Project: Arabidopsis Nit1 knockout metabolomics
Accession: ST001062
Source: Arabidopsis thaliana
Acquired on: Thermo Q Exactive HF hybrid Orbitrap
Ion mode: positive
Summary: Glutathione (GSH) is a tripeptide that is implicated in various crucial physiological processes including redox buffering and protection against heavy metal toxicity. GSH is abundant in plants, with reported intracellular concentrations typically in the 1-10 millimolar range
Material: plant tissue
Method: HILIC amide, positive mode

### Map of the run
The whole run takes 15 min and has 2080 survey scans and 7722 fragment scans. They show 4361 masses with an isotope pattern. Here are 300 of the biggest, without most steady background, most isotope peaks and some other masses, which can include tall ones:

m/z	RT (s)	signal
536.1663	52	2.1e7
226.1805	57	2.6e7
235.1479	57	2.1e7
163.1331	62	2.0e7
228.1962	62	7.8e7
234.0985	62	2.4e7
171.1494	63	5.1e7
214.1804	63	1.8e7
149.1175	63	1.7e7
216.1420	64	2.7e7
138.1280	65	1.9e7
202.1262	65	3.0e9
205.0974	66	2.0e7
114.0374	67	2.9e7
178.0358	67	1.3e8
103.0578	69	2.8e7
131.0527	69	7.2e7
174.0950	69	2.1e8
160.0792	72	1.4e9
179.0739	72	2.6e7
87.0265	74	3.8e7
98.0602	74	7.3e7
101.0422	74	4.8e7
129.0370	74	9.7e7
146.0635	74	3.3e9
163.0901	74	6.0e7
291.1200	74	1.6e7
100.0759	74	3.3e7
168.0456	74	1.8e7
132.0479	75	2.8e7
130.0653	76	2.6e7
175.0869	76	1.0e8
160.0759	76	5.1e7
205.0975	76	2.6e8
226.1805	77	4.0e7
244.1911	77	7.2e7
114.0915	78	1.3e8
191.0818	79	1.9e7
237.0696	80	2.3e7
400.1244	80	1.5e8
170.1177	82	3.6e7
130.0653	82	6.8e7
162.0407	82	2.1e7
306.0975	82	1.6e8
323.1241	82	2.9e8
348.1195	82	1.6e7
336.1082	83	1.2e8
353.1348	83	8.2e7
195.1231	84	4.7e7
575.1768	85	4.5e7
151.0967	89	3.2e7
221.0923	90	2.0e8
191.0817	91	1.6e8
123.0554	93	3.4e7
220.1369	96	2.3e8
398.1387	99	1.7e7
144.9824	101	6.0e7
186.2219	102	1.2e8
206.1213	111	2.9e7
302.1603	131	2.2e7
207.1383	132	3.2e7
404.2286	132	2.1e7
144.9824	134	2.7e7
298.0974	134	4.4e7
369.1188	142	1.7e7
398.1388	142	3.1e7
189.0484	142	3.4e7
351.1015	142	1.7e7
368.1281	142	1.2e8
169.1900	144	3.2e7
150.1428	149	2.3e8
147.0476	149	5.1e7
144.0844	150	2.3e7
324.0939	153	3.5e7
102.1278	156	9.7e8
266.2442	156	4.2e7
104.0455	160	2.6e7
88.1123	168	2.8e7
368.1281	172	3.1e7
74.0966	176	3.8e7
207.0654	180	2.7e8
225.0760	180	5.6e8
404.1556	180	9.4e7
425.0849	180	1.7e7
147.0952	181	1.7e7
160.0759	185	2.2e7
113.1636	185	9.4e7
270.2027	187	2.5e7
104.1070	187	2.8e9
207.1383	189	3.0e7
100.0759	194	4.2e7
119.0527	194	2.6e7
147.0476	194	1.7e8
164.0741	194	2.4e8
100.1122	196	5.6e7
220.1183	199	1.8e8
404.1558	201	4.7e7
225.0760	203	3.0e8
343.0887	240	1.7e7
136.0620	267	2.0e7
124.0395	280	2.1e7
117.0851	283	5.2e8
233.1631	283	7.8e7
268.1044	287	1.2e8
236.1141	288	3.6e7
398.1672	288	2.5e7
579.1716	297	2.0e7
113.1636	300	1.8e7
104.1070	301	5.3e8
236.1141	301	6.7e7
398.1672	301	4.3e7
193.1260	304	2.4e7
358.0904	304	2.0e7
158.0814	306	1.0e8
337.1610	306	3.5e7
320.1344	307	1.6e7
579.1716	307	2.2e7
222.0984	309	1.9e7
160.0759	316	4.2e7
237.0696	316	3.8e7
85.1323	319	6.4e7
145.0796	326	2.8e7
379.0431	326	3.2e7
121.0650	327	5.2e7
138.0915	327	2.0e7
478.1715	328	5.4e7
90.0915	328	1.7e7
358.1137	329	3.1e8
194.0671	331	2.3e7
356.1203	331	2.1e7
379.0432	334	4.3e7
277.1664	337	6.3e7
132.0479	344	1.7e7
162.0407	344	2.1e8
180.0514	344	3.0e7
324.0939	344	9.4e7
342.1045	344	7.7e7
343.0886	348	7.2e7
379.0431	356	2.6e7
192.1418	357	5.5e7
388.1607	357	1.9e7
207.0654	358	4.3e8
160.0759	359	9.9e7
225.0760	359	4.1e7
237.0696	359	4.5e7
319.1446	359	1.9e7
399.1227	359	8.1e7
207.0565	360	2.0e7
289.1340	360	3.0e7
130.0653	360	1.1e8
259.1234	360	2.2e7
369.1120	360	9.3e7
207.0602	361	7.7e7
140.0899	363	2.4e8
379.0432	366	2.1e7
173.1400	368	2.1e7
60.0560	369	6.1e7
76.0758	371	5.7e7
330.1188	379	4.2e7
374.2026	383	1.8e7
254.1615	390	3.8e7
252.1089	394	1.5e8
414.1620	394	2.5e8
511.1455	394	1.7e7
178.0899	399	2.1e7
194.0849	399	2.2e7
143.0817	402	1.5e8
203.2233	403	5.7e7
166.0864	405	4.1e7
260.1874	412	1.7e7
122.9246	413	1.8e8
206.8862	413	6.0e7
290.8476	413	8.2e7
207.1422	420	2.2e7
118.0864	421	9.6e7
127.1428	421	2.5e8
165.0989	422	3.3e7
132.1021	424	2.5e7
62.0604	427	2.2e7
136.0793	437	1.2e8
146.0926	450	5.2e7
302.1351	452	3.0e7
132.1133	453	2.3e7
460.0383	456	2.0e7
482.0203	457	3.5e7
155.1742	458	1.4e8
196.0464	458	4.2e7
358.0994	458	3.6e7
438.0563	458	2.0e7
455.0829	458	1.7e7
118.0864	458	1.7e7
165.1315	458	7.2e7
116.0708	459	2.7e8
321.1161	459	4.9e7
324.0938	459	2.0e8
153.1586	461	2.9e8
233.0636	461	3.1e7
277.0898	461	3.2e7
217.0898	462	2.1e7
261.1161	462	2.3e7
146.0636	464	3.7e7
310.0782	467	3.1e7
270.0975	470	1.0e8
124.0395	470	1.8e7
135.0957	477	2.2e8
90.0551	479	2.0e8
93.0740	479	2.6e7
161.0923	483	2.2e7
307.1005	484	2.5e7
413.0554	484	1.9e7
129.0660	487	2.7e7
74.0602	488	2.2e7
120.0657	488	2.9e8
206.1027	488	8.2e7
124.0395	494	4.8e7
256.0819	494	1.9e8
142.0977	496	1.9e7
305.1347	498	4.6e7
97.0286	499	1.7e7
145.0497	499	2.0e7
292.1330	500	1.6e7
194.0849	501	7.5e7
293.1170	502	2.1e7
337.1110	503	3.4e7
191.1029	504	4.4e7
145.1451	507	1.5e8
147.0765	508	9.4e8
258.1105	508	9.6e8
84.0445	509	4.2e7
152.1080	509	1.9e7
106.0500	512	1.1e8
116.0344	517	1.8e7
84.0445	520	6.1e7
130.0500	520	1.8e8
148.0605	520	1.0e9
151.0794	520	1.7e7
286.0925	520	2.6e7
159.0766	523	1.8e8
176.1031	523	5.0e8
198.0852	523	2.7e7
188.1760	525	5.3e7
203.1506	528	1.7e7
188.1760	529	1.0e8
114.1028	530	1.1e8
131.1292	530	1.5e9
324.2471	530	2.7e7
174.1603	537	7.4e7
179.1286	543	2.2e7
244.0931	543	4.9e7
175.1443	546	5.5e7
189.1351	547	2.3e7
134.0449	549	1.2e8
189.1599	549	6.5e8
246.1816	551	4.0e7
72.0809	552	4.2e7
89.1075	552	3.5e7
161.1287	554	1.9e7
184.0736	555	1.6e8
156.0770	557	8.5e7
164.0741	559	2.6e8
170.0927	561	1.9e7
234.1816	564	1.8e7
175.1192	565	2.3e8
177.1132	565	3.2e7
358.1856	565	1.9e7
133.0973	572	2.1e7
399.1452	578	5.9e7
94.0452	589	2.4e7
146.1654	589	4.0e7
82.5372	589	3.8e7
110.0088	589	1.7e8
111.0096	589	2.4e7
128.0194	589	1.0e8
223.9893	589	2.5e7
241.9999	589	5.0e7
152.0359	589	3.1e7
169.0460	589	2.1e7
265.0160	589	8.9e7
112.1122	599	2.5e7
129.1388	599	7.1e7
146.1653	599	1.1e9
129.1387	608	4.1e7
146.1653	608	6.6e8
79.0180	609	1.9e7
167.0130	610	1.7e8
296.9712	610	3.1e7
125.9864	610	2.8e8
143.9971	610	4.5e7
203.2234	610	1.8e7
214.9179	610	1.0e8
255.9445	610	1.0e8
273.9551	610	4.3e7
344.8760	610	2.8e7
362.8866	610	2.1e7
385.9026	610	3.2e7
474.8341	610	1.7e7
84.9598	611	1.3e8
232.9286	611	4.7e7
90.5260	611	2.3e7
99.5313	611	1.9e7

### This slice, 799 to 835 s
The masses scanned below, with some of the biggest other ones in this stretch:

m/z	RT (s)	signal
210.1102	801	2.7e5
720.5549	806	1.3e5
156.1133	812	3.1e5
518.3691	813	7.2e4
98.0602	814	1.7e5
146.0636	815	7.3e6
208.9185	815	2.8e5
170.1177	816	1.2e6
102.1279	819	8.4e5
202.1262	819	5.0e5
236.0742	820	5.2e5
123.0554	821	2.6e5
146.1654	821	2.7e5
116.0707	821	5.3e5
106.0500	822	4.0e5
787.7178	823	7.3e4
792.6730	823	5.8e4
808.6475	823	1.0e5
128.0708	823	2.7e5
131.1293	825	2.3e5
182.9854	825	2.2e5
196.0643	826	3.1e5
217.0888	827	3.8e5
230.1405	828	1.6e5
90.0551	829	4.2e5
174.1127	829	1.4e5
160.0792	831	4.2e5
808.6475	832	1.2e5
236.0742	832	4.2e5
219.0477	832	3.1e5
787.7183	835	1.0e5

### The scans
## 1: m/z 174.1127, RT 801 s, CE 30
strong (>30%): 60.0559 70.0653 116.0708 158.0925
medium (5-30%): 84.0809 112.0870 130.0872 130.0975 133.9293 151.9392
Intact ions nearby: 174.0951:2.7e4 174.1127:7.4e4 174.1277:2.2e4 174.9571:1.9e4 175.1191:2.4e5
Tentatively CC(=O)CC(C)NC(C)C(=O)O or a related isomer (C8H15NO3, [M+H]+).

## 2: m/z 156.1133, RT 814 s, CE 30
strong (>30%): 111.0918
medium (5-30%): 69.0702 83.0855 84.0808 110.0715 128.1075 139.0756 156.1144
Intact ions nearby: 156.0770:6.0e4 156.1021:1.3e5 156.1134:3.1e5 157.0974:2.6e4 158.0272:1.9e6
Composition C7H14N3O+; not identified further. (p = 0.98). Class: Carboxylic acids and derivatives.
Fragment ions: 69.0702 C5H9+ (loss of C2H5N3O) | 83.0855 C6H11+ (loss of CH3N3O) | 84.0808 C5H10N+ (loss of C2H4N2O) | 110.0715 C5H8N3+ (loss of C2H6O) | 111.0918 C6H11N2+ (loss of CH3NO) | 156.1144 C7H14N3O+ (precursor)

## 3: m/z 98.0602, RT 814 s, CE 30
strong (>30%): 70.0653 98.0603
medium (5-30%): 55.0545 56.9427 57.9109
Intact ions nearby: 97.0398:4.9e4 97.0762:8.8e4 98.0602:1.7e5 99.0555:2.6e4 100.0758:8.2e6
Composition C5H8NO+; not identified further. May be an in-source fragment. (p = 1.00).
Fragment ions: 55.0545 C4H7+ (loss of HNCO) | 70.0653 C4H8N+ (loss of CO) | 98.0603 C5H8NO+ (precursor)

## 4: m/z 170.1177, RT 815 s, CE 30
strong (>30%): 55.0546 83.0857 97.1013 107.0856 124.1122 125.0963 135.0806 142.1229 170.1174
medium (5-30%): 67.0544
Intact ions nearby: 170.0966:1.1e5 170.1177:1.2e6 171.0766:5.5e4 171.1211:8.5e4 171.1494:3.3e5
Composition C9H16NO2+; not identified further. (p = 1.00).
Fragment ions: 55.0546 C4H7+ | 67.0544 C5H7+ | 83.0857 C6H11+ (loss of C3H5NO2) | 97.1013 C7H13+ (loss of C2H3NO2) | 107.0856 C8H11+ (loss of CH5NO2) | 124.1122 C8H14N+ (loss of CH2O2) | 125.0963 C8H13O+ (loss of CH3NO) | 135.0806 C9H11O+ (loss of H2O + NH3) | 142.1229 C8H16NO+ (loss of CO) | 170.1174 C9H16NO2+ (precursor)

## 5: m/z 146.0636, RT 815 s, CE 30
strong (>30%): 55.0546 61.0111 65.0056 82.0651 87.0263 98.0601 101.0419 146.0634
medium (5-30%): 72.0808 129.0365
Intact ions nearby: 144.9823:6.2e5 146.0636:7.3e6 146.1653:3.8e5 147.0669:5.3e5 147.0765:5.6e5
Composition C6H12NOS+; not identified further. (p = 1.00). Class: Sulfoxides.
Fragment ions: 55.0546 C4H7+ (loss of C2H5NOS) | 61.0111 C2H5S+ (loss of C4H7NO) | 65.0056 CH5OS+ (loss of C5H7N) | 72.0808 C4H10N+ (loss of C2H2OS) | 82.0651 C5H8N+ (loss of CH4OS) | 87.0263 C4H7S+ (loss of C2H5NO) | 98.0601 C5H8NO+ (loss of CH4S) | 101.0419 C5H9S+ (loss of CH3NO) | 129.0365 C6H9OS+ (loss of NH3) | 146.0634 C6H12NOS+ (precursor)

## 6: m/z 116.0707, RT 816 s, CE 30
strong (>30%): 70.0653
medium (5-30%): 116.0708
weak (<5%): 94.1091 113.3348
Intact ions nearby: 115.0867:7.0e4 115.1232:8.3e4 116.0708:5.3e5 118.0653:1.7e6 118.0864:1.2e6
Likely formula C5H9NO2 ([M+H]+, ion C5H10NO2+). (p = 0.73). Class: Carboxylic acids and derivatives. This scan alone may not settle the call.
Chance of each structure for C5H9NO2 [M+H]+: Proline, O=C(O)C1CCCN1 0.32 | not listed 0.68
Fragment ions: 70.0653 C4H8N+ (loss of CH2O2) | 116.0708 C5H10NO2+ (precursor)

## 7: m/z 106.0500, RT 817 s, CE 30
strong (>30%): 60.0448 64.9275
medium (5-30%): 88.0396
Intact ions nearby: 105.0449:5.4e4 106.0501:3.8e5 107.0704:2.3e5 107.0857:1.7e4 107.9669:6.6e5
[M+H]+ of C3H7NO3; best candidate, uncertain: SERINE, NC(CO)C(=O)O. (p = 0.62).
Chance of each structure for C3H7NO3 [M+H]+: SERINE, NC(CO)C(=O)O 0.62 | not listed 0.38
Fragment ions: 60.0448 C2H6NO+ (loss of CH2O2) | 88.0396 C3H6NO2+ (loss of H2O)

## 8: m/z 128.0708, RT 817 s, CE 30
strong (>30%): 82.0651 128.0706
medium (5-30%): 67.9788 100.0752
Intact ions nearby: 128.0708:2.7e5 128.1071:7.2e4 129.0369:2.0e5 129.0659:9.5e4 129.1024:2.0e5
Composition C6H10NO2+; not identified further. (p = 0.98).
Fragment ions: 82.0651 C5H8N+ (loss of CH2O2) | 100.0752 C5H10NO+ (loss of CO) | 128.0706 C6H10NO2+ (precursor)

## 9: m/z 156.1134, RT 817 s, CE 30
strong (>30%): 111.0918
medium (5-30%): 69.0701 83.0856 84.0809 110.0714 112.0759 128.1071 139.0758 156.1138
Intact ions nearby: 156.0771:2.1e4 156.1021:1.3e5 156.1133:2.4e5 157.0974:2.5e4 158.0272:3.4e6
Composition C7H14N3O+; not identified further. (p = 0.98). Class: Carboxylic acids and derivatives.
Fragment ions: 69.0701 C5H9+ (loss of C2H5N3O) | 83.0856 C6H11+ (loss of CH3N3O) | 84.0809 C5H10N+ (loss of C2H4N2O) | 110.0714 C5H8N3+ (loss of C2H6O) | 111.0918 C6H11N2+ (loss of CH3NO) | 112.0759 C6H10NO+ (loss of CH4N2) | 156.1138 C7H14N3O+ (precursor)

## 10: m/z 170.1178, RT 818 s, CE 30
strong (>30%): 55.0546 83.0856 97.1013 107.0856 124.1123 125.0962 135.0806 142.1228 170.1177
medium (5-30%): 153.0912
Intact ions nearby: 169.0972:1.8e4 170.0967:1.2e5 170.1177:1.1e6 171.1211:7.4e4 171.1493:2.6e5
Composition C9H16NO2+; not identified further. (p = 1.00).
Fragment ions: 55.0546 C4H7+ | 83.0856 C6H11+ (loss of C3H5NO2) | 97.1013 C7H13+ (loss of C2H3NO2) | 107.0856 C8H11+ (loss of CH5NO2) | 124.1123 C8H14N+ (loss of CH2O2) | 125.0962 C8H13O+ (loss of CH3NO) | 135.0806 C9H11O+ (loss of H2O + NH3) | 142.1228 C8H16NO+ (loss of CO) | 153.0912 C9H13O2+ (loss of NH3) | 170.1177 C9H16NO2+ (precursor)

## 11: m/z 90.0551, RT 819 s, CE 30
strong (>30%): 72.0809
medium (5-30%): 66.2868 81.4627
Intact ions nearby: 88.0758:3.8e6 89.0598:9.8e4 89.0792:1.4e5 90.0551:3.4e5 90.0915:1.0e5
Composition C3H8NO2+; not identified further. This scan alone may not settle the call. Much of the strong signal is not assigned to this ion.

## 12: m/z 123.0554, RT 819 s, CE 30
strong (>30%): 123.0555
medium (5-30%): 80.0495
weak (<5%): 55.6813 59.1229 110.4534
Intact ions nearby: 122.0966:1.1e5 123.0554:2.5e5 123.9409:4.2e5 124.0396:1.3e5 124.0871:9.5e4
[M+H]+ of C6H6N2O; best candidate, uncertain: Nicotinamide, NC(=O)c1cccnc1. This scan alone may not settle the call. (p = 0.56).
Chance of each structure for C6H6N2O [M+H]+: Nicotinamide, NC(=O)c1cccnc1 0.56 | Isonicotinamide, NC(=O)c1ccncc1 0.13 | not listed 0.31
Fragment ions: 80.0495 C5H6N+ (loss of HNCO) | 123.0555 C6H7N2O+ (precursor)

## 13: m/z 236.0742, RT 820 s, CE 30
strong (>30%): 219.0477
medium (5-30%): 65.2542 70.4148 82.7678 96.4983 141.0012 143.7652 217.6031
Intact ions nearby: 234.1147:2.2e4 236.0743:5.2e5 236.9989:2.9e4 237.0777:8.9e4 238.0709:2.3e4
Best structure, with high confidence: Diphenylsulfone, O=S(=O)(c1ccccc1)c1ccccc1 (C12H10O2S, [M+NH4]+). (p = 0.95). Class: Benzene and substituted derivatives.
Chance of each structure for C12H10O2S [M+NH4]+: Diphenylsulfone, O=S(=O)(c1ccccc1)c1ccccc1 0.95 | not listed 0.05
Fragment ions: 141.0012 C6H5O2S+ (loss of C6H9N) | 219.0477 C12H11O2S+ (loss of NH3)

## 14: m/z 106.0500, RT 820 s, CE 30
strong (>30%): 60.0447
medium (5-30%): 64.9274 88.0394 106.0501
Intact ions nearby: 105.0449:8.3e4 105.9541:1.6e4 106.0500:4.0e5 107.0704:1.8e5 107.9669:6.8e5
[M+H]+ of C3H7NO3; best candidate, uncertain: SERINE, NC(CO)C(=O)O. (p = 0.62). Class: Carboxylic acids and derivatives.
Chance of each structure for C3H7NO3 [M+H]+: SERINE, NC(CO)C(=O)O 0.62 | not listed 0.38
Fragment ions: 60.0447 C2H6NO+ (loss of CH2O2) | 88.0394 C3H6NO2+ (loss of H2O) | 106.0501 C3H8NO3+ (precursor)

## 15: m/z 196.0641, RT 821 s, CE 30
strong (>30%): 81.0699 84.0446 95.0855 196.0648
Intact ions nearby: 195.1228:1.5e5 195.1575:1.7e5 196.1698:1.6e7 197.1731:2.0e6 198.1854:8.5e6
Likely MES, O=S(=O)(O)CCN1CCOCC1 (C6H13NO4S, [M+H]+). This scan alone may not settle the call. (p = 0.88) The spectrum may be mixed.
Chance of each structure for C6H13NO4S [M+H]+: MES, O=S(=O)(O)CCN1CCOCC1 0.88 | not listed 0.12
Fragment ions: 81.0699 C6H9+ | 84.0446 C4H6NO+ | 196.0648 C6H14NO4S+ (precursor)

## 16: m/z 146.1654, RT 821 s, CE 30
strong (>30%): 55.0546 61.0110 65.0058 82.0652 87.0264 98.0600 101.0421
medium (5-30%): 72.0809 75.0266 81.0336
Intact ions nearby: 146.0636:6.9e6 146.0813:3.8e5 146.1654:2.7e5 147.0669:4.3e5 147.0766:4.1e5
[M+H]+ of C7H19N3; probably spermidine, NCCCCNCCCN or a near isomer. Much of the strong signal is not assigned to this ion. The spectrum may be mixed.

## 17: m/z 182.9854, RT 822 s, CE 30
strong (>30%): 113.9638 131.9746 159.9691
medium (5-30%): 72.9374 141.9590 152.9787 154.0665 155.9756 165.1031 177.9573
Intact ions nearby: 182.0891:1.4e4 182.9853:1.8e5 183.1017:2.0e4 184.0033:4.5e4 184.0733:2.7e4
Reads as inorganic or metal-containing ion. (p = 0.80)

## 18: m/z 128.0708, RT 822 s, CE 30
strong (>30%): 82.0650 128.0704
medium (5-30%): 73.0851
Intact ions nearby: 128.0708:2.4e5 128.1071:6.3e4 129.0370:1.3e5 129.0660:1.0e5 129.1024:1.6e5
Likely formula C6H9NO2 ([M+H]+, ion C6H10NO2+). This scan alone may not settle the call. (p = 0.74).
Fragment ions: 82.0650 C5H8N+ (loss of CH2O2) | 128.0704 C6H10NO2+ (precursor)

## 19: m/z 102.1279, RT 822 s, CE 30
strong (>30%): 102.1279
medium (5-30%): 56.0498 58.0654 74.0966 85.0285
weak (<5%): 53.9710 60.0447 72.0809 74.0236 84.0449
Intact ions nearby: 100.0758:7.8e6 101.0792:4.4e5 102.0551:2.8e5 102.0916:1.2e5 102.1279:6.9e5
[M+H]+ of C6H15N; best candidate, uncertain: Triethylamine, CCN(CC)CC. (p = 0.69). Class: Organonitrogen compounds.
Chance of each structure for C6H15N [M+H]+: Triethylamine, CCN(CC)CC 0.69 | hexylamine, CCCCCCN 0.05 | not listed 0.26
Fragment ions: 58.0654 C3H8N+ (loss of C3H8) | 72.0809 C4H10N+ (loss of C2H6) | 74.0966 C4H12N+ (loss of C2H4) | 102.1279 C6H16N+ (precursor)

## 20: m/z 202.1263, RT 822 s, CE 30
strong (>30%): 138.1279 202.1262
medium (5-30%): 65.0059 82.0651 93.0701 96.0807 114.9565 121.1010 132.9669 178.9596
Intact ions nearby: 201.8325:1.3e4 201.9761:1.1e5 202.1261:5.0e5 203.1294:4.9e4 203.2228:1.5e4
Likely 9-methanesulfinylnonanenitrile, C[S+]([O-])CCCCCCCCC#N (C10H19NOS, [M+H]+). (p = 0.77). Class: Sulfoxides.
Chance of each structure for C10H19NOS [M+H]+: 9-methanesulfinylnonanenitrile, C[S+]([O-])CCCCCCCCC#N 0.77 | not listed 0.23
Fragment ions: 65.0059 CH5OS+ | 82.0651 C5H8N+ | 93.0701 C7H9+ | 96.0807 C6H10N+ | 121.1010 C9H13+ | 138.1279 C9H16N+ (loss of CH4OS) | 202.1262 C10H20NOS+ (precursor)

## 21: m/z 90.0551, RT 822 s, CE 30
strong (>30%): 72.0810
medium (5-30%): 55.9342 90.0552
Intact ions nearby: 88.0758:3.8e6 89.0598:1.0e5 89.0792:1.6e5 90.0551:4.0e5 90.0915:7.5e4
Composition C3H8NO2+; not identified further. Much of the strong signal is not assigned to this ion.

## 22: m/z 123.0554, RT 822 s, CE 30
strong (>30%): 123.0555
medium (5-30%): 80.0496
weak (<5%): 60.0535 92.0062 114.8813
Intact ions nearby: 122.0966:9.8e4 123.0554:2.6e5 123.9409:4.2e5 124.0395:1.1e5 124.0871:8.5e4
Likely formula C6H6N2O ([M+H]+, ion C6H7N2O+). (p = 0.78).
Chance of each structure for C6H6N2O [M+H]+: Nicotinamide, NC(=O)c1cccnc1 0.41 | 4H-pyrrolo[1,2-e][1,2,5]oxadiazine, C1=NOc2cccn2C1 0.13 | Isonicotinamide, NC(=O)c1ccncc1 0.09 | not listed 0.37
Fragment ions: 80.0496 C5H6N+ (loss of HNCO) | 123.0555 C6H7N2O+ (precursor)

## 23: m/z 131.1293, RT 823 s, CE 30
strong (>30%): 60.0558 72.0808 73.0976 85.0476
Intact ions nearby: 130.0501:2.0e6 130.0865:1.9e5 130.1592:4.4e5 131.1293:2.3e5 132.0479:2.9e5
Likely Agmatine, N=C(N)NCCCCN (C5H14N4, [M+H]+). (p = 0.71). Class: Organonitrogen compounds.
Chance of each structure for C5H14N4 [M+H]+: Agmatine, N=C(N)NCCCCN 0.71 | not listed 0.29
Fragment ions: 72.0808 C4H10N+ (loss of CH5N3)

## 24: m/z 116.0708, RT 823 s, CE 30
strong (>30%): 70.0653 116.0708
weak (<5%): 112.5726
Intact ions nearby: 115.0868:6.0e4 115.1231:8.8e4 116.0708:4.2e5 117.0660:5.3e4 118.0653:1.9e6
Likely formula C5H9NO2 ([M+H]+, ion C5H10NO2+). (p = 0.73). Class: Carboxylic acids and derivatives. This scan alone may not settle the call.
Chance of each structure for C5H9NO2 [M+H]+: Proline, O=C(O)C1CCCN1 0.32 | not listed 0.68
Fragment ions: 70.0653 C4H8N+ (loss of CH2O2) | 116.0708 C5H10NO2+ (precursor)

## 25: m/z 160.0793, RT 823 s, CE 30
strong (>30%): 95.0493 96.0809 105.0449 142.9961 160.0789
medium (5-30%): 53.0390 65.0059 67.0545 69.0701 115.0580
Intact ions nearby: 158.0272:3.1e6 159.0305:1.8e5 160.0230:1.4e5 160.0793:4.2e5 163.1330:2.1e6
[M+H]+ of C7H13NOS; best candidate, uncertain: 6-methylsulfinylhexanenitrile, C[S+]([O-])CCCCCC#N. (p = 0.52).
Chance of each structure for C7H13NOS [M+H]+: 6-methylsulfinylhexanenitrile, C[S+]([O-])CCCCCC#N 0.52 | 6-(methylthio)hexanenitrile oxide, CSCCCCCC#[N+][O-] 0.07 | not listed 0.41
Fragment ions: 53.0390 C4H5+ | 65.0059 CH5OS+ (loss of C6H9N) | 67.0545 C5H7+ (loss of C2H7NOS) | 69.0701 C5H9+ (loss of C2H5NOS) | 95.0493 C6H7O+ | 96.0809 C6H10N+ (loss of CH4OS) | 115.0580 C6H11S+ (loss of CH3NO) | 160.0789 C7H14NOS+ (precursor)

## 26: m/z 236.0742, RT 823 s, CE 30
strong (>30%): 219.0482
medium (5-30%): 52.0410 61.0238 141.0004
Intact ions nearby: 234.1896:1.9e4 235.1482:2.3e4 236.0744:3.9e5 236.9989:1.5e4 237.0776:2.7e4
[M+NH4]+ of C12H10O2S; best candidate, uncertain: Diphenylsulfone, O=S(=O)(c1ccccc1)c1ccccc1. (p = 0.57).
Chance of each structure for C12H10O2S [M+NH4]+: Diphenylsulfone, O=S(=O)(c1ccccc1)c1ccccc1 0.57 | not listed 0.43
Fragment ions: 141.0004 C6H5O2S+ (loss of C6H9N) | 219.0482 C12H11O2S+ (loss of NH3)

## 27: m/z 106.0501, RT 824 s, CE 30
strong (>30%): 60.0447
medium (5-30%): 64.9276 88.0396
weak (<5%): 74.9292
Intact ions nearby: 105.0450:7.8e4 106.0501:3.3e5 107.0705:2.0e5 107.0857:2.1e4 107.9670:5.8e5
[M+H]+ of C3H7NO3; best candidate, uncertain: SERINE, NC(CO)C(=O)O. (p = 0.62). Class: Carboxylic acids and derivatives.
Chance of each structure for C3H7NO3 [M+H]+: SERINE, NC(CO)C(=O)O 0.62 | not listed 0.38
Fragment ions: 60.0447 C2H6NO+ (loss of CH2O2) | 88.0396 C3H6NO2+ (loss of H2O)

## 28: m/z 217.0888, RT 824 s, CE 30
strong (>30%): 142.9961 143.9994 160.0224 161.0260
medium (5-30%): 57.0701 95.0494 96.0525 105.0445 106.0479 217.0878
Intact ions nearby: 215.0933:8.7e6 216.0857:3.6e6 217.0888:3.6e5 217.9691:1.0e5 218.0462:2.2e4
Reads as magnesium adduct ion (MgC4H16N3O4Na+). (p = 0.55)

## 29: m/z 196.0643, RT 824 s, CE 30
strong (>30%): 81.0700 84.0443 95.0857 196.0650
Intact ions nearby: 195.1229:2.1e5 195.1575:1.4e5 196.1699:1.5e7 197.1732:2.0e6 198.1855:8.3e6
Likely MES, O=S(=O)(O)CCN1CCOCC1 (C6H13NO4S, [M+H]+). This scan alone may not settle the call. (p = 0.88) The spectrum may be mixed.
Chance of each structure for C6H13NO4S [M+H]+: MES, O=S(=O)(O)CCN1CCOCC1 0.88 | not listed 0.12
Fragment ions: 81.0700 C6H9+ | 84.0443 C4H6NO+ | 196.0650 C6H14NO4S+ (precursor)

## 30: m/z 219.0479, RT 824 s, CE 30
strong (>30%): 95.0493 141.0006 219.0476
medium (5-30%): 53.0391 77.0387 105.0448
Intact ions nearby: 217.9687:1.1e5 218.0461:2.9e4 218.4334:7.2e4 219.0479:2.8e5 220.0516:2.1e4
Likely Diphenylsulfone, O=S(=O)(c1ccccc1)c1ccccc1 (C12H10O2S, [M+H]+). (p = 0.90). Class: Benzene and substituted derivatives.
Chance of each structure for C12H10O2S [M+H]+: Diphenylsulfone, O=S(=O)(c1ccccc1)c1ccccc1 0.90 | not listed 0.10
Fragment ions: 53.0391 C4H5+ | 77.0387 C6H5+ phenyl | 95.0493 C6H7O+ | 141.0006 C6H5O2S+ (loss of C6H6) | 219.0476 C12H11O2S+ (precursor)

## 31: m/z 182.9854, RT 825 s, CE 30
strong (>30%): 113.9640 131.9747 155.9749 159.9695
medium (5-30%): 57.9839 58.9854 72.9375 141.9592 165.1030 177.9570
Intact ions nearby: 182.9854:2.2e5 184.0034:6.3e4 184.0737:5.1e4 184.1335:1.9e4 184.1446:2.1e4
Reads as inorganic or metal-containing ion. (p = 0.80)

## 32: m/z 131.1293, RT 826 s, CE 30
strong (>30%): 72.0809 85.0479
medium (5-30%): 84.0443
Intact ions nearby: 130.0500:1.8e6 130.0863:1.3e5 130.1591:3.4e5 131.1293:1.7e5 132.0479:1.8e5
Composition C5H15N4+; not identified further. Much of the strong signal is not assigned to this ion.

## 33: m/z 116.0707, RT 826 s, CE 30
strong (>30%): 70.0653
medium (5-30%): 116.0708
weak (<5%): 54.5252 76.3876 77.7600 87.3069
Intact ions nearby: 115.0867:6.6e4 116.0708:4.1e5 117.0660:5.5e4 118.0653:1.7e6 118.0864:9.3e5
Likely formula C5H9NO2 ([M+H]+, ion C5H10NO2+). (p = 0.73). Class: Carboxylic acids and derivatives. This scan alone may not settle the call.
Chance of each structure for C5H9NO2 [M+H]+: Proline, O=C(O)C1CCCN1 0.32 | not listed 0.68
Fragment ions: 70.0653 C4H8N+ (loss of CH2O2) | 116.0708 C5H10NO2+ (precursor)

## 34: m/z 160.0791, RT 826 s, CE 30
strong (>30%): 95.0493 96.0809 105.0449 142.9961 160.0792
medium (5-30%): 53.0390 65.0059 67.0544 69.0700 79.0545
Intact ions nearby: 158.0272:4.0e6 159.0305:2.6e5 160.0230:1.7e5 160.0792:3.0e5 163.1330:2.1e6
[M+H]+ of C7H13NOS; best candidate, uncertain: 6-methylsulfinylhexanenitrile, C[S+]([O-])CCCCCC#N. (p = 0.52).
Chance of each structure for C7H13NOS [M+H]+: 6-methylsulfinylhexanenitrile, C[S+]([O-])CCCCCC#N 0.52 | 6-(methylthio)hexanenitrile oxide, CSCCCCCC#[N+][O-] 0.07 | not listed 0.41
Fragment ions: 53.0390 C4H5+ | 65.0059 CH5OS+ (loss of C6H9N) | 67.0544 C5H7+ (loss of C2H7NOS) | 69.0700 C5H9+ (loss of C2H5NOS) | 79.0545 C6H7+ | 95.0493 C6H7O+ | 96.0809 C6H10N+ (loss of CH4OS) | 160.0792 C7H14NOS+ (precursor)

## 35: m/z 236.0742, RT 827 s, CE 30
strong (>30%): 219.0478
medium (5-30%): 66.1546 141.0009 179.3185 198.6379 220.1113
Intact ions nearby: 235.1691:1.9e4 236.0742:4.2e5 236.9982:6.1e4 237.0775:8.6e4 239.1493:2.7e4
[M+NH4]+ of C12H10O2S; best candidate, uncertain: Diphenylsulfone, O=S(=O)(c1ccccc1)c1ccccc1. (p = 0.65).
Chance of each structure for C12H10O2S [M+NH4]+: Diphenylsulfone, O=S(=O)(c1ccccc1)c1ccccc1 0.65 | not listed 0.35
Fragment ions: 141.0009 C6H5O2S+ (loss of C6H9N) | 219.0478 C12H11O2S+ (loss of NH3)

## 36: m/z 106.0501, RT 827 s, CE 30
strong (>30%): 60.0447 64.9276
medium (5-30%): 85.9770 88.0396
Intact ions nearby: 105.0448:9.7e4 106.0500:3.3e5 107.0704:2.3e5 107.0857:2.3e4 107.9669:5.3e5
[M+H]+ of C3H7NO3; best candidate, uncertain: SERINE, NC(CO)C(=O)O. (p = 0.62). Class: Carboxylic acids and derivatives.
Chance of each structure for C3H7NO3 [M+H]+: SERINE, NC(CO)C(=O)O 0.62 | not listed 0.38
Fragment ions: 60.0447 C2H6NO+ (loss of CH2O2) | 88.0396 C3H6NO2+ (loss of H2O)

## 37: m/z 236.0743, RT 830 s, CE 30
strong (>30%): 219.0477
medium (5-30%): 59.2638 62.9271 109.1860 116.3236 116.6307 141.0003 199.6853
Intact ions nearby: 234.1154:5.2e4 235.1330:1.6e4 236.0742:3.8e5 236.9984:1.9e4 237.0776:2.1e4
Best ion formula, uncertain: C12H14NO2S+. (p = 0.82).
Fragment ions: 141.0003 C6H5O2S+ (loss of C6H9N) | 219.0477 C12H11O2S+ (loss of NH3)

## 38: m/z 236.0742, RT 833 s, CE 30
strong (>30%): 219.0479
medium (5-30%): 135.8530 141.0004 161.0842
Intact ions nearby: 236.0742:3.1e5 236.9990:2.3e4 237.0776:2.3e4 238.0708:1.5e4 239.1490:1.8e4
Likely Diphenylsulfone, O=S(=O)(c1ccccc1)c1ccccc1 (C12H10O2S, [M+NH4]+). (p = 0.74).
Chance of each structure for C12H10O2S [M+NH4]+: Diphenylsulfone, O=S(=O)(c1ccccc1)c1ccccc1 0.74 | not listed 0.26
Fragment ions: 141.0004 C6H5O2S+ (loss of C6H9N) | 219.0479 C12H11O2S+ (loss of NH3)

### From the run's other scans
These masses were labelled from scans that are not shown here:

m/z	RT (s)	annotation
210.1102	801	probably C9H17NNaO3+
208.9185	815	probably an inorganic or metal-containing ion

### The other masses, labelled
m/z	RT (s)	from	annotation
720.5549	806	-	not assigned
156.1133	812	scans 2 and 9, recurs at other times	C7H14N3O+ (perhaps background, or a peak's tail)
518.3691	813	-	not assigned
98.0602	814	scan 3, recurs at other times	C5H8NO+ (perhaps background, or a peak's tail)
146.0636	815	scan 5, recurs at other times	C6H12NOS+ (perhaps background, or a peak's tail)
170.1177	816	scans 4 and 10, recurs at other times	C9H16NO2+ (perhaps background, or a peak's tail)
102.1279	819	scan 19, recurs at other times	tentatively Triethylamine, C6H15N [M+H]+, usually a lab contaminant (perhaps background, or a peak's tail)
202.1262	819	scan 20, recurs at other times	likely 9-methanesulfinylnonanenitrile, C10H19NOS [M+H]+ (perhaps background, or a peak's tail)
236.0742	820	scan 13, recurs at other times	Diphenylsulfone, C12H10O2S [M+NH4]+, usually a lab contaminant (perhaps background, or a peak's tail)
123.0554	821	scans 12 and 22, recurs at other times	tentatively Nicotinamide, C6H6N2O [M+H]+ (perhaps background, or a peak's tail)
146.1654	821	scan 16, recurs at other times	likely spermidine or an isomer, C7H19N3 [M+H]+ (the spectrum may be mixed) (perhaps background, or a peak's tail)
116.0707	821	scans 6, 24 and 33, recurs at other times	probably C5H9NO2 [M+H]+ (perhaps background, or a peak's tail)
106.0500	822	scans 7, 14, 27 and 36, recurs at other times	tentatively SERINE, C3H7NO3 [M+H]+ (perhaps background, or a peak's tail)
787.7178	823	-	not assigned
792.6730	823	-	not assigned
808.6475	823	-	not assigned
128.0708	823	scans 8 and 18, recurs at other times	probably C6H9NO2 [M+H]+ (perhaps background, or a peak's tail)
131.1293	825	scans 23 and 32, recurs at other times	likely Agmatine, C5H14N4 [M+H]+ (perhaps background, or a peak's tail)
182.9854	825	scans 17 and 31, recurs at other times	probably an inorganic or metal-containing ion (perhaps background, or a peak's tail)
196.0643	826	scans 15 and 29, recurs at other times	likely MES, C6H13NO4S [M+H]+ (the spectrum may be mixed), usually a lab contaminant (perhaps background, or a peak's tail)
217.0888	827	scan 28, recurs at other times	probably a magnesium adduct ion (perhaps background, or a peak's tail)
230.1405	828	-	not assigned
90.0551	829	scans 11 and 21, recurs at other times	probably C3H8NO2+ (the spectrum may be mixed) (perhaps background, or a peak's tail)
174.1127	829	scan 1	tentatively CC(=O)CC(C)NC(C)C(=O)O or an isomer, C8H15NO3 [M+H]+
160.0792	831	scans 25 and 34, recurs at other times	tentatively 6-methylsulfinylhexanenitrile, C7H13NOS [M+H]+ (perhaps background, or a peak's tail)
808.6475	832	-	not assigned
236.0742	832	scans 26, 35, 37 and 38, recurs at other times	likely Diphenylsulfone, C12H10O2S [M+NH4]+, usually a lab contaminant (perhaps background, or a peak's tail)
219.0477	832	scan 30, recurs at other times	likely Diphenylsulfone, C12H10O2S [M+H]+, usually a lab contaminant (perhaps background, or a peak's tail)
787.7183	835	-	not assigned